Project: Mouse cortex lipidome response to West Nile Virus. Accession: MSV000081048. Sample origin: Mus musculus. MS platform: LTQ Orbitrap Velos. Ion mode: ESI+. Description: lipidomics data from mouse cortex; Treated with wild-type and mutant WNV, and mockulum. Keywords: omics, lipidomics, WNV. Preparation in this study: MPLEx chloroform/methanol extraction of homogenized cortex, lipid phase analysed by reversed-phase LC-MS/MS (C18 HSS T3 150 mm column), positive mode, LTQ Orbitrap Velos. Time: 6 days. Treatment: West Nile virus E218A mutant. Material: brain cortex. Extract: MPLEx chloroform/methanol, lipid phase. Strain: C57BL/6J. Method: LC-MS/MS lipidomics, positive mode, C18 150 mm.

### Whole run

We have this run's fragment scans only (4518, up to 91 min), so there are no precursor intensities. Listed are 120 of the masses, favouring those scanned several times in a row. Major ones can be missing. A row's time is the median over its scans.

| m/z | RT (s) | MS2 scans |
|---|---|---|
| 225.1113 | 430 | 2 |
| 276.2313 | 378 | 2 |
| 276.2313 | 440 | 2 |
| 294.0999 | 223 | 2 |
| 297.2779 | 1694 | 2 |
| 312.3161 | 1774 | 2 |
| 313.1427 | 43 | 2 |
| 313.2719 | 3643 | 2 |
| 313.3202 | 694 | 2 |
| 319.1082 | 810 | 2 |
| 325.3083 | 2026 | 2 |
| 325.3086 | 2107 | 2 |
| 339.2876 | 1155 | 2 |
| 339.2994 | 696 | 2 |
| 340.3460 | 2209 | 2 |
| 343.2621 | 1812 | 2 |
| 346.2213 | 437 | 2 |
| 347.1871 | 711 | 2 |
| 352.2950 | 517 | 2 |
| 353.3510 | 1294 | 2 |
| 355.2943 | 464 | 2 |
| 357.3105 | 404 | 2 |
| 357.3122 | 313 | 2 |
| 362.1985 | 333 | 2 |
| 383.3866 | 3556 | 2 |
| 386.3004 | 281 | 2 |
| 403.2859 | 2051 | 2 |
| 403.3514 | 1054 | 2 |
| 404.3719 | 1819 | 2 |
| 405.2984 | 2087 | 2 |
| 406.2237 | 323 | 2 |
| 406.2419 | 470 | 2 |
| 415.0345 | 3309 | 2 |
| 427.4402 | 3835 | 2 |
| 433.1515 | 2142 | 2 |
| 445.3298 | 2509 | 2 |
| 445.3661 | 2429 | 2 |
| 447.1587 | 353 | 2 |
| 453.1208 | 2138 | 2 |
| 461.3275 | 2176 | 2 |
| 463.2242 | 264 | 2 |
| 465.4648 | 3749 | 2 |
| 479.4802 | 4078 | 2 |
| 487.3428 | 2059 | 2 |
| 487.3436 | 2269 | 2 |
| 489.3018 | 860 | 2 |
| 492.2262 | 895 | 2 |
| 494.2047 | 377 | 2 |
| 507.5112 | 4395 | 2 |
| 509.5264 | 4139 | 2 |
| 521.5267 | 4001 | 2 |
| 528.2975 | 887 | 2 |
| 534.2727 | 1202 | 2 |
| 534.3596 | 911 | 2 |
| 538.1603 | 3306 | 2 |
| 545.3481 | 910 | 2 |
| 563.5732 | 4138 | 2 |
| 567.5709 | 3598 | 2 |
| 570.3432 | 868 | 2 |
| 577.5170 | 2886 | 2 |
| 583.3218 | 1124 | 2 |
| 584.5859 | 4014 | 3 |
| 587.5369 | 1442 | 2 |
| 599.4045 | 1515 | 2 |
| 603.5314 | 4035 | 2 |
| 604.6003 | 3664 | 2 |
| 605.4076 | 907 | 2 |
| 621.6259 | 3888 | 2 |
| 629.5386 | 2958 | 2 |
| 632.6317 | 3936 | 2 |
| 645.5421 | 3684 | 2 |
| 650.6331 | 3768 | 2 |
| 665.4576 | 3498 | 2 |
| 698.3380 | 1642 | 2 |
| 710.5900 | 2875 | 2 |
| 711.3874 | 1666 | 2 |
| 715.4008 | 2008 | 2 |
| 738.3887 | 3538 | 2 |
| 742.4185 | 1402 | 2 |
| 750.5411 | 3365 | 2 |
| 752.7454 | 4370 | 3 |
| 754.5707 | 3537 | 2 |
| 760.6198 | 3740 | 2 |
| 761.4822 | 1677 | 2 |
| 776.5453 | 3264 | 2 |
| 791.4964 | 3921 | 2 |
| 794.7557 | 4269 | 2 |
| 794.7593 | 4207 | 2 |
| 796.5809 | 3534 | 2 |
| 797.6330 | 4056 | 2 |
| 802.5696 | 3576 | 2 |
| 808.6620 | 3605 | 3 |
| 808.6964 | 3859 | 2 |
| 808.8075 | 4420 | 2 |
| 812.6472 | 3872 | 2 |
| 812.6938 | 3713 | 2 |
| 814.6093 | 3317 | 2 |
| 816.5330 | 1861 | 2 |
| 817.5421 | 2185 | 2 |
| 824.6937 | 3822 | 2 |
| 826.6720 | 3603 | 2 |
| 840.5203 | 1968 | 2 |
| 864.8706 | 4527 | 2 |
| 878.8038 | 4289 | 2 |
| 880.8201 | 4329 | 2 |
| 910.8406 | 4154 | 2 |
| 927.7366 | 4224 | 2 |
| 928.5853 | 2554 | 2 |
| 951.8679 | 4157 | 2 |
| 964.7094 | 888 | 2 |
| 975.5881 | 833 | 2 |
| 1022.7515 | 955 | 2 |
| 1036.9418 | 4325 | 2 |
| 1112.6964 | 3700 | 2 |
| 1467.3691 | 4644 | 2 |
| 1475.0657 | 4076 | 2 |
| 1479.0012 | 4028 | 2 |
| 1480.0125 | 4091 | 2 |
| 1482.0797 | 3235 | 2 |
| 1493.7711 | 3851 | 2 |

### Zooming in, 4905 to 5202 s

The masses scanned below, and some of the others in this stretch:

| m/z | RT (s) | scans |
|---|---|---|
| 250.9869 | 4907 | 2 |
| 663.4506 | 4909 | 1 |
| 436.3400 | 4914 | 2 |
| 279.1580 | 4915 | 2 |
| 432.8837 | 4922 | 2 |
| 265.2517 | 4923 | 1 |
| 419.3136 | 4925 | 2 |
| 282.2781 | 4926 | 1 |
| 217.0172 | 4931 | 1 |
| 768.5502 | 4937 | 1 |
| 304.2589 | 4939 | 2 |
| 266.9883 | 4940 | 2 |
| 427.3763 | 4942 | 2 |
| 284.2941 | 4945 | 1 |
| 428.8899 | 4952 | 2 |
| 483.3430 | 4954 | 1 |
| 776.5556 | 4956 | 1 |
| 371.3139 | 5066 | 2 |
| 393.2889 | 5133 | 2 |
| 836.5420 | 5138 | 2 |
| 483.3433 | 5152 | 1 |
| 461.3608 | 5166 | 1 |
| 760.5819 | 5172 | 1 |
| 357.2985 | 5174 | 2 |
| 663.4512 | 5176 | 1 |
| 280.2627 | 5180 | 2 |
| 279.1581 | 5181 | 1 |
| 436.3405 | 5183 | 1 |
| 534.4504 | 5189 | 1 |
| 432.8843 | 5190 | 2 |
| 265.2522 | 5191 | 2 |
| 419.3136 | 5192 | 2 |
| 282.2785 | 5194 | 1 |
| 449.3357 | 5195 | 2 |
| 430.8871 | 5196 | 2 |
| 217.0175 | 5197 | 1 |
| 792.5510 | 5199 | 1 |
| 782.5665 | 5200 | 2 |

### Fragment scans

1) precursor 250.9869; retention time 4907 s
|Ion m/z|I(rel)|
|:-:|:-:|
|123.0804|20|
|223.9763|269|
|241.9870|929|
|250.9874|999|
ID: Reads as inorganic or metal-containing ion.

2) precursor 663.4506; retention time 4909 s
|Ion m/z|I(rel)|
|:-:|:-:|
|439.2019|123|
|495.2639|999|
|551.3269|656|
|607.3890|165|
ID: [M+H]+ of C42H63O4P, probably Tris(2,4-di-tert-butylphenyl)phosphate, CC(C)(C)c1ccc(OP(=O)(Oc2ccc(C(C)(C)C)cc2C(C)(C)C)Oc2ccc(C(C)(C)C)cc2C(C)(C)C)c(C(C)(C)C)c1. Likely class: Organic phosphoric acids and derivatives.
Possible structures for C42H63O4P [M+H]+ (probability):
0.80 Tris(2,4-di-tert-butylphenyl)phosphate, CC(C)(C)c1ccc(OP(=O)(Oc2ccc(C(C)(C)C)cc2C(C)(C)C)Oc2ccc(C(C)(C)C)cc2C(C)(C)C)c(C(C)(C)C)c1
0.04 tris(3,5-ditert-butylphenyl) phosphate, CC(C)(C)c1cc(OP(=O)(Oc2cc(C(C)(C)C)cc(C(C)(C)C)c2)Oc2cc(C(C)(C)C)cc(C(C)(C)C)c2)cc(C(C)(C)C)c1
0.16 none of these
Peak formulas, by exact mass:
439.2019 C26H32O4P+
495.2639 C30H40O4P+
551.3269 C34H48O4P+
607.3890 C38H56O4P+ loss of C4H8

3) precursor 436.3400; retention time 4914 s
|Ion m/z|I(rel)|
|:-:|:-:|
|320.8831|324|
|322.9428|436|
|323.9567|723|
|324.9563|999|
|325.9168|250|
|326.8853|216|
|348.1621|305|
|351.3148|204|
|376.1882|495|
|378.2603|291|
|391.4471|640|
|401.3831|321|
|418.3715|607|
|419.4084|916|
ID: Ion formula probably C26H46NO4+. Much of the strong signal is not assigned to this ion.

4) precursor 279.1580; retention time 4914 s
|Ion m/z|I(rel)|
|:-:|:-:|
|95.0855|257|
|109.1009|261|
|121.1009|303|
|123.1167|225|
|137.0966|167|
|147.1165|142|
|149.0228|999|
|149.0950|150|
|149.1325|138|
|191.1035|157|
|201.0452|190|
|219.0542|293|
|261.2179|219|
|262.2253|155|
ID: Likely formula C16H22O4 ([M+H]+, ion C16H23O4+).
Peak formulas, by exact mass:
95.0855 C7H11+
109.1009 C8H13+
121.1009 C9H13+
123.1167 C9H15+
137.0966 C9H13O+
147.1165 C11H15+
149.0228 C8H5O3+
149.0950 C10H13O+
149.1325 C11H17+

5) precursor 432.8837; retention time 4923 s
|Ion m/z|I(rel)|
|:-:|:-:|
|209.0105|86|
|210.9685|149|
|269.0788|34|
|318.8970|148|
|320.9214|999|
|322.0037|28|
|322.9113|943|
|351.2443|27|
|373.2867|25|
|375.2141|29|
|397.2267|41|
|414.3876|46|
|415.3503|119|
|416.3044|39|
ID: Reads as inorganic or metal-containing ion.

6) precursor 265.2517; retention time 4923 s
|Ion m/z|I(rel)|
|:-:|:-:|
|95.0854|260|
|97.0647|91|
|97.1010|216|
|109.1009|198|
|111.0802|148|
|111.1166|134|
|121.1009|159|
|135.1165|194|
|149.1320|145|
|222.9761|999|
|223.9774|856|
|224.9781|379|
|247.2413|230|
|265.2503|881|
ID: Losses from the precursor: H2O to 247.2413. Fragments with one fitting formula: 149.1320 C11H17+, 135.1165 C10H15+, 121.1009 C9H13+, 111.1166 C8H15+, 111.0802 C7H11O+, 109.1009 C8H13+, 97.1010 C7H13+, 97.0647 C6H9O+, 95.0854 C7H11+.

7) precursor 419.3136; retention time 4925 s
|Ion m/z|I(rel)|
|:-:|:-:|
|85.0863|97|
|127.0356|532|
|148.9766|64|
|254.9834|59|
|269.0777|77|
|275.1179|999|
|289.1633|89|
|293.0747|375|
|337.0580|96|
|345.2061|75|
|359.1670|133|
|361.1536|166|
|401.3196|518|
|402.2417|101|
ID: Ion formula probably C26H43O4+. Much of the strong signal is not assigned to this ion.

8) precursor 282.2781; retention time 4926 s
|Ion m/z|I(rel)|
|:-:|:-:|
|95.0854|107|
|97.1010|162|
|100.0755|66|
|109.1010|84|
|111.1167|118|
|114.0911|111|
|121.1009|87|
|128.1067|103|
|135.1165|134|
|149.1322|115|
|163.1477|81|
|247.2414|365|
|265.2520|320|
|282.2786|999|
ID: A weak lead: FA 18:1 amide, C18H35NO, [M+H]+.
Peak formulas, by exact mass:
95.0854 C7H11+
97.1010 C7H13+
100.0755 C5H10NO+
109.1010 C8H13+
111.1167 C8H15+
114.0911 C6H12NO+
121.1009 C9H13+
128.1067 C7H14NO+
135.1165 C10H15+
149.1322 C11H17+
247.2414 C18H31+ loss of H2O + NH3
265.2520 C18H33O+ loss of NH3
282.2786 C18H36NO+ precursor

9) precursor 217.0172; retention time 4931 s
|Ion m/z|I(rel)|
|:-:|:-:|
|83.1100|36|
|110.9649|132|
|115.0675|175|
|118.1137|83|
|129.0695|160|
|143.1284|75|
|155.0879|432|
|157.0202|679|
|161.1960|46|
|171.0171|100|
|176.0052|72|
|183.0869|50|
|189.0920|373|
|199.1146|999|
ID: Unknown.

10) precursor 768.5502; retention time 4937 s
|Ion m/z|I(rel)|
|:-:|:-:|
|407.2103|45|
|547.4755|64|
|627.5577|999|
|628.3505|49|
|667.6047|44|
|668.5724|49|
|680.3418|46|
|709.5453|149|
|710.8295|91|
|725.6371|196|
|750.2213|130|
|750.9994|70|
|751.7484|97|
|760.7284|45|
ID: Ion formula probably C43H79NO8P+.
Peak formulas, by exact mass:
627.5577 C41H73NO3+•
668.5724 C40H79NO4P+ loss of C3O4

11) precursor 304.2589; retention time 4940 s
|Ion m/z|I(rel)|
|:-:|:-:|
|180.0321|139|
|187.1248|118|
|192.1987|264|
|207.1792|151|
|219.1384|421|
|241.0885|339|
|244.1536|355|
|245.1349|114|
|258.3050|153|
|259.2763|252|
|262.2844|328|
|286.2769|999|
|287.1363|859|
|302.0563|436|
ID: Ion formula probably C18H35NNaO+. This ion alone may not settle the call.

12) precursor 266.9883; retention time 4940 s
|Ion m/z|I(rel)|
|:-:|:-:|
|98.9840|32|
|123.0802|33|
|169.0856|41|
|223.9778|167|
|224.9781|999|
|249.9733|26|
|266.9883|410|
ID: Reads as inorganic or metal-containing ion.

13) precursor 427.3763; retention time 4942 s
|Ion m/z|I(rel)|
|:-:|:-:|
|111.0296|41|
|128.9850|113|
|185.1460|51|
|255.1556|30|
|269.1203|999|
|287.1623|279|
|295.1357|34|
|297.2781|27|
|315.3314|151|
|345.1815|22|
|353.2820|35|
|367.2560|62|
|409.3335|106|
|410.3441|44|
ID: Ion formula probably C26H51O4+. Much of the strong signal is not assigned to this ion.

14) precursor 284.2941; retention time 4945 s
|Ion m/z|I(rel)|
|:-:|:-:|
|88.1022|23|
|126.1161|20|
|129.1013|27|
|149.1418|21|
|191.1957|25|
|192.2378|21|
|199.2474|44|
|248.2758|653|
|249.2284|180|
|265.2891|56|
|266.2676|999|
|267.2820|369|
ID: Ion formula probably C18H38NO+.

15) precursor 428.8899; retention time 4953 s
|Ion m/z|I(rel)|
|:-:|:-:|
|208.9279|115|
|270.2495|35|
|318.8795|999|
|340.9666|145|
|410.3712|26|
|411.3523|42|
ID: Composition C9H16Cl6O4P+; not identified further. A better scan would help confirm this.

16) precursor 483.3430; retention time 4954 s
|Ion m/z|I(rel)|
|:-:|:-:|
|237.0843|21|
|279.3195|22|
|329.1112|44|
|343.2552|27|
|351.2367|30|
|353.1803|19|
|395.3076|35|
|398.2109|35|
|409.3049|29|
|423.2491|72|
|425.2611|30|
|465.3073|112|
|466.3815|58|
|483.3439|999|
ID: Ion formula probably C29H48NaO4+. This ion alone may not settle the call.

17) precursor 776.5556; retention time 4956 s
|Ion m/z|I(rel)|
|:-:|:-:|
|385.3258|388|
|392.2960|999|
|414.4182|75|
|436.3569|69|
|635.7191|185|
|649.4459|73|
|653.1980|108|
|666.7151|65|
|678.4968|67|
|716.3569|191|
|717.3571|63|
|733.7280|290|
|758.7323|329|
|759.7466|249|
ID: Ion formula probably C45H79NO7P+.

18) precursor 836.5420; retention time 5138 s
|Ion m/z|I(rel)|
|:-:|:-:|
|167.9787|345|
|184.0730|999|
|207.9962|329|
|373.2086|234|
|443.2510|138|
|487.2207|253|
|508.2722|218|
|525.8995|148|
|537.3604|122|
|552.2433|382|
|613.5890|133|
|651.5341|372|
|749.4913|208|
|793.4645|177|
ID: [M+H]+ of PS 40:6, C46H78NO10P (rule-based lipid annotation).
Peak formulas, by exact mass:
613.5890 C42H77O2+

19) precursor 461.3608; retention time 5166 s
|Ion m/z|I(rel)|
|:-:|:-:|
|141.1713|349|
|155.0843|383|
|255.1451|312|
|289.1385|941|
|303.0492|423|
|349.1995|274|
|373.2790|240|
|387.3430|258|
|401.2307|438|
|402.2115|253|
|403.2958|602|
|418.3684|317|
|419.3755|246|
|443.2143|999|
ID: Ion formula probably C29H49O4+. A better scan would help confirm this.

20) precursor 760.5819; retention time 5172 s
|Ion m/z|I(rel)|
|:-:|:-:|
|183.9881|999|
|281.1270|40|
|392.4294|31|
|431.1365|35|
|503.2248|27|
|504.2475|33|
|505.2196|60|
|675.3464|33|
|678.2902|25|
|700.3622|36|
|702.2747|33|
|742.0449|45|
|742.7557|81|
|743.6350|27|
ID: Composition C42H83NO8P+; not identified further.

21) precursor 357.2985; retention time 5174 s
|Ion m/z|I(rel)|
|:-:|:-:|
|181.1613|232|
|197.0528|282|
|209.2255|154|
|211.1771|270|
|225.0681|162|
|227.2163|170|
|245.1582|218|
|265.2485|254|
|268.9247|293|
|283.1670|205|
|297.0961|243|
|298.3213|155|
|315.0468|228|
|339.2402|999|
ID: Ion formula probably C21H41O4+.

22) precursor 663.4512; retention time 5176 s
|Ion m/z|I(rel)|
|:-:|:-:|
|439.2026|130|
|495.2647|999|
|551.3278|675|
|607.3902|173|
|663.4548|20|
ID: [M+H]+ of C42H63O4P, probably Tris(2,4-di-tert-butylphenyl)phosphate, CC(C)(C)c1ccc(OP(=O)(Oc2ccc(C(C)(C)C)cc2C(C)(C)C)Oc2ccc(C(C)(C)C)cc2C(C)(C)C)c(C(C)(C)C)c1. Likely class: Organic phosphoric acids and derivatives.
Possible structures for C42H63O4P [M+H]+ (probability):
0.80 Tris(2,4-di-tert-butylphenyl)phosphate, CC(C)(C)c1ccc(OP(=O)(Oc2ccc(C(C)(C)C)cc2C(C)(C)C)Oc2ccc(C(C)(C)C)cc2C(C)(C)C)c(C(C)(C)C)c1
0.04 tris(3,5-ditert-butylphenyl) phosphate, CC(C)(C)c1cc(OP(=O)(Oc2cc(C(C)(C)C)cc(C(C)(C)C)c2)Oc2cc(C(C)(C)C)cc(C(C)(C)C)c2)cc(C(C)(C)C)c1
0.16 none of these
Peak formulas, by exact mass:
439.2026 C26H32O4P+
495.2647 C30H40O4P+
551.3278 C34H48O4P+
607.3902 C38H56O4P+ loss of C4H8
663.4548 C42H64O4P+ precursor

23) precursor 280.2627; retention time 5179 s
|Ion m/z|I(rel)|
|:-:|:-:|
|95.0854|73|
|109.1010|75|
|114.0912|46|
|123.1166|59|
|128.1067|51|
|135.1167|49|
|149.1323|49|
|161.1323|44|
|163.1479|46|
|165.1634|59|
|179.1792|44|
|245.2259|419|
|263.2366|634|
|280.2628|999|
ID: Composition C18H34NO+; not identified further.
Peak formulas, by exact mass:
95.0854 C7H11+
109.1010 C8H13+
114.0912 C6H12NO+
123.1166 C9H15+
128.1067 C7H14NO+
135.1167 C10H15+
149.1323 C11H17+
163.1479 C12H19+
165.1634 C12H21+
179.1792 C13H23+
245.2259 C18H29+ loss of H2O + NH3
263.2366 C18H31O+ loss of NH3
280.2628 C18H34NO+ precursor

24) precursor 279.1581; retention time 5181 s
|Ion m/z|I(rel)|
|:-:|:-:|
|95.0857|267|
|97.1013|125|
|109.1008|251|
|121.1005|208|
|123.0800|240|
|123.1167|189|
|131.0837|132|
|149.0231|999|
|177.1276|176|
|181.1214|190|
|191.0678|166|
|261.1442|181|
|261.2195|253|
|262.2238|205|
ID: Likely formula C16H22O4 ([M+H]+, ion C16H23O4+). Likely class: Benzene and substituted derivatives.
Peak formulas, by exact mass:
95.0857 C7H11+
97.1013 C7H13+
109.1008 C8H13+
121.1005 C9H13+
123.0800 C8H11O+
123.1167 C9H15+
149.0231 C8H5O3+
177.1276 C12H17O+
181.1214 C11H17O2+ loss of C5H6O2

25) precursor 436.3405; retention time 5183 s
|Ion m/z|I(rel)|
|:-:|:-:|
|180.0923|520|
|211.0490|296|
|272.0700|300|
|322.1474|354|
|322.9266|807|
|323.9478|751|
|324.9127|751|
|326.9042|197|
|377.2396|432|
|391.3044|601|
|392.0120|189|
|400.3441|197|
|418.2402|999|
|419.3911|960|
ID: Ion formula probably C26H46NO4+. A better scan would help confirm this. Much of the strong signal is not assigned to this ion.

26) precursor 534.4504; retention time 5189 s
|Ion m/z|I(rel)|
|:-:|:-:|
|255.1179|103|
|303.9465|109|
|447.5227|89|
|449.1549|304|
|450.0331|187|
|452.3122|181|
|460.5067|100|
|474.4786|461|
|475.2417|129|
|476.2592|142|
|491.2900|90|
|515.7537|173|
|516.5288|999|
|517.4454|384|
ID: Ion formula probably C33H60NO4+.

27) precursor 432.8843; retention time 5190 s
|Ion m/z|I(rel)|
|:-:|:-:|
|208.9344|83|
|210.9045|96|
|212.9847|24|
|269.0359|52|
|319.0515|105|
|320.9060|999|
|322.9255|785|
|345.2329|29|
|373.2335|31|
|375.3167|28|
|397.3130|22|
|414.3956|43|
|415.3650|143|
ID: Reads as inorganic or metal-containing ion. A better scan would help confirm this.

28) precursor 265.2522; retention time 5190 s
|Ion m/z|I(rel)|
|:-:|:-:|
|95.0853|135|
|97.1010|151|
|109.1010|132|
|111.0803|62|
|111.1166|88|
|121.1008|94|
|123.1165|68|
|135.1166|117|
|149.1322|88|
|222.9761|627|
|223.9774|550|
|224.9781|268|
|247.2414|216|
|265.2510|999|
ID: Composition C18H33O+; not identified further.

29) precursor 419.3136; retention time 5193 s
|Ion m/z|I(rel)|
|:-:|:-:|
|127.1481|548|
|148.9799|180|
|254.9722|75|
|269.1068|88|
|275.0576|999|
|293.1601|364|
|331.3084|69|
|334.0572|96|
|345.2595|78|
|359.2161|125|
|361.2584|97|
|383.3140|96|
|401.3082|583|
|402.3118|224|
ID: Ion formula probably C26H43O4+.

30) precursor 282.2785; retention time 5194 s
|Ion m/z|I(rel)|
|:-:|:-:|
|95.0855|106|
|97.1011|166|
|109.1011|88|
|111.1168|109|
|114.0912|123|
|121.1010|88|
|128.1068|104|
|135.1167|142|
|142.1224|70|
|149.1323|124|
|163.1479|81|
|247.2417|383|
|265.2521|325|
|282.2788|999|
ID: A weak lead: FA 18:1 amide, C18H35NO, [M+H]+.
Peak formulas, by exact mass:
95.0855 C7H11+
97.1011 C7H13+
109.1011 C8H13+
111.1168 C8H15+
114.0912 C6H12NO+
121.1010 C9H13+
128.1068 C7H14NO+
135.1167 C10H15+
142.1224 C8H16NO+
149.1323 C11H17+
247.2417 C18H31+ loss of H2O + NH3
265.2521 C18H33O+ loss of NH3
282.2788 C18H36NO+ precursor

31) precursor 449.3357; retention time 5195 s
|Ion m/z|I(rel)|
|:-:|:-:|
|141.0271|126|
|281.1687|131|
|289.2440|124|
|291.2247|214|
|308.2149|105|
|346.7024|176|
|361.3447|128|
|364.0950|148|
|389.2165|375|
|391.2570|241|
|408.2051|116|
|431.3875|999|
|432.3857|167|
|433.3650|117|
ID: Ion formula probably C26H45N2O4+. A better scan would help confirm this.

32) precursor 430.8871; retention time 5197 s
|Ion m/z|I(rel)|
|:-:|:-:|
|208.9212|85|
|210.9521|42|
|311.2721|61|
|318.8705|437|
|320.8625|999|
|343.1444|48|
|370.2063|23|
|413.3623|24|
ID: Reads as inorganic or metal-containing ion. A better scan would help confirm this.

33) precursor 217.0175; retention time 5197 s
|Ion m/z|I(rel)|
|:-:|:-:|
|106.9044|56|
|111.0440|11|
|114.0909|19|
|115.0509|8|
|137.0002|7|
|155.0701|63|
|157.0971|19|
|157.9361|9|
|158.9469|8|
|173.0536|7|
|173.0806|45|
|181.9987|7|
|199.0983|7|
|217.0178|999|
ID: Fragments with one fitting formula: 111.0440 C6H7O2+.

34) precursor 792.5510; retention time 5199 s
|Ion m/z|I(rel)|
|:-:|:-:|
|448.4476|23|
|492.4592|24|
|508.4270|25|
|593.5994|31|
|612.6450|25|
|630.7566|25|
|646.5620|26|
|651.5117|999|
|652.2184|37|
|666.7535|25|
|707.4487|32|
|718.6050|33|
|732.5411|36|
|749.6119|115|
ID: Ion formula probably C45H79NO8P+. Likely class: Glycerophospholipids. A better scan would help confirm this.
Peak formulas, by exact mass:
651.5117 C39H72O5P+

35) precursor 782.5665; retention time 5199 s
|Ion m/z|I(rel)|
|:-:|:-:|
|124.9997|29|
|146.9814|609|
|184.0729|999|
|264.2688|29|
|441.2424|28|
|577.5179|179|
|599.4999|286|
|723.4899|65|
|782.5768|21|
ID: Composition C42H82NNaO8P+; not identified further.
Peak formulas, by exact mass:
146.9814 C2H5NaO4P+
723.4899 C39H73NaO8P+ loss of C3H9N

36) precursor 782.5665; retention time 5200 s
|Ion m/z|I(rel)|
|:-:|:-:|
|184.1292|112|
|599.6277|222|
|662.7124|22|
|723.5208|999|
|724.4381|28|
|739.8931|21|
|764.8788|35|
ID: Composition C42H82NNaO8P+; not identified further. A better scan would help confirm this.

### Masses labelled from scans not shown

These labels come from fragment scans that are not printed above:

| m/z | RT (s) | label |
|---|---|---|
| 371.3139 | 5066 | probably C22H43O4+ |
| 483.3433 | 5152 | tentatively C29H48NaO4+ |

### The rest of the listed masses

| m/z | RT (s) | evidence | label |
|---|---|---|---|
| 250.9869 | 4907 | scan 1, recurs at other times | probably an inorganic or metal-containing ion (perhaps background, or a peak's tail) |
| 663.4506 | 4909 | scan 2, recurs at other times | likely Tris(2,4-di-tert-butylphenyl)phosphate, C42H63O4P [M+H]+, usually a lab contaminant (perhaps background, or a peak's tail) |
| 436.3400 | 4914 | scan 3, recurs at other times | tentatively C26H46NO4+ (the spectrum may be mixed) (perhaps background, or a peak's tail) |
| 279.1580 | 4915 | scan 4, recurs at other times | probably C16H22O4 [M+H]+ (perhaps background, or a peak's tail) |
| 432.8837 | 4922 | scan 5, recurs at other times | probably an inorganic or metal-containing ion (perhaps background, or a peak's tail) |
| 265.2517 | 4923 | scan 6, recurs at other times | unknown (perhaps background, or a peak's tail) |
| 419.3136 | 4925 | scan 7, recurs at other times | tentatively C26H43O4+ (the spectrum may be mixed) (perhaps background, or a peak's tail) |
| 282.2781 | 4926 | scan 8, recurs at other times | tentatively FA 18:1 amide, C18H35NO [M+H]+, usually a lab contaminant (perhaps background, or a peak's tail) |
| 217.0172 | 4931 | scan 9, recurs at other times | unknown (perhaps background, or a peak's tail) |
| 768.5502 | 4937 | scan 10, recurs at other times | tentatively C43H79NO8P+ (perhaps background, or a peak's tail) |
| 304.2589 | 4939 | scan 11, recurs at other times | tentatively C18H35NNaO+ (perhaps background, or a peak's tail) |
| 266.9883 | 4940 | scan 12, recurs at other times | probably an inorganic or metal-containing ion (perhaps background, or a peak's tail) |
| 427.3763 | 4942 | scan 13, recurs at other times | tentatively C26H51O4+ (the spectrum may be mixed) (perhaps background, or a peak's tail) |
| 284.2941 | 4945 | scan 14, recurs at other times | tentatively C18H38NO+ (perhaps background, or a peak's tail) |
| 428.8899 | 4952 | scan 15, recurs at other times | probably C9H16Cl6O4P+ (perhaps background, or a peak's tail) |
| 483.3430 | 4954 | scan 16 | tentatively C29H48NaO4+ |
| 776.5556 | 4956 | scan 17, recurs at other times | tentatively C45H79NO7P+ (perhaps background, or a peak's tail) |
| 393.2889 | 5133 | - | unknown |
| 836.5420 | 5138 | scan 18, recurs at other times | PS 40:6, C46H78NO10P [M+H]+ (perhaps background, or a peak's tail) |
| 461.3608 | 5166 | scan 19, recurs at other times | tentatively C29H49O4+ (perhaps background, or a peak's tail) |
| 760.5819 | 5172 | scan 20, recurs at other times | probably C42H83NO8P+ (perhaps background, or a peak's tail) |
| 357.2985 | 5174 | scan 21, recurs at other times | tentatively C21H41O4+ (perhaps background, or a peak's tail) |
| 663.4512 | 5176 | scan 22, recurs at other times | likely Tris(2,4-di-tert-butylphenyl)phosphate, C42H63O4P [M+H]+, usually a lab contaminant (perhaps background, or a peak's tail) |
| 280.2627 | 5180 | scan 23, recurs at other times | C18H34NO+ (perhaps background, or a peak's tail) |
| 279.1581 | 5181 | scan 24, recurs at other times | probably C16H22O4 [M+H]+ (perhaps background, or a peak's tail) |
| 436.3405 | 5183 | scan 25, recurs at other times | tentatively C26H46NO4+ (the spectrum may be mixed) (perhaps background, or a peak's tail) |
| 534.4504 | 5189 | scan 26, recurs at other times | tentatively C33H60NO4+ (perhaps background, or a peak's tail) |
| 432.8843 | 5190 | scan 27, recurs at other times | probably an inorganic or metal-containing ion (perhaps background, or a peak's tail) |
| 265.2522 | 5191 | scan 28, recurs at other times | probably C18H33O+ (perhaps background, or a peak's tail) |
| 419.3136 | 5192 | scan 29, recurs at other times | tentatively C26H43O4+ (perhaps background, or a peak's tail) |
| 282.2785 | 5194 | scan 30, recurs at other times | tentatively FA 18:1 amide, C18H35NO [M+H]+, usually a lab contaminant (perhaps background, or a peak's tail) |
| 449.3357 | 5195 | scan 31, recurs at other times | tentatively C26H45N2O4+ (perhaps background, or a peak's tail) |
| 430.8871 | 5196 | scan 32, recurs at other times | probably an inorganic or metal-containing ion (perhaps background, or a peak's tail) |
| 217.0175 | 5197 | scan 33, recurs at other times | unknown (perhaps background, or a peak's tail) |
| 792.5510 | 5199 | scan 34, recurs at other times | tentatively C45H79NO8P+ (perhaps background, or a peak's tail) |
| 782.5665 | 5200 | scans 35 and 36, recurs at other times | C42H82NNaO8P+ (perhaps background, or a peak's tail) |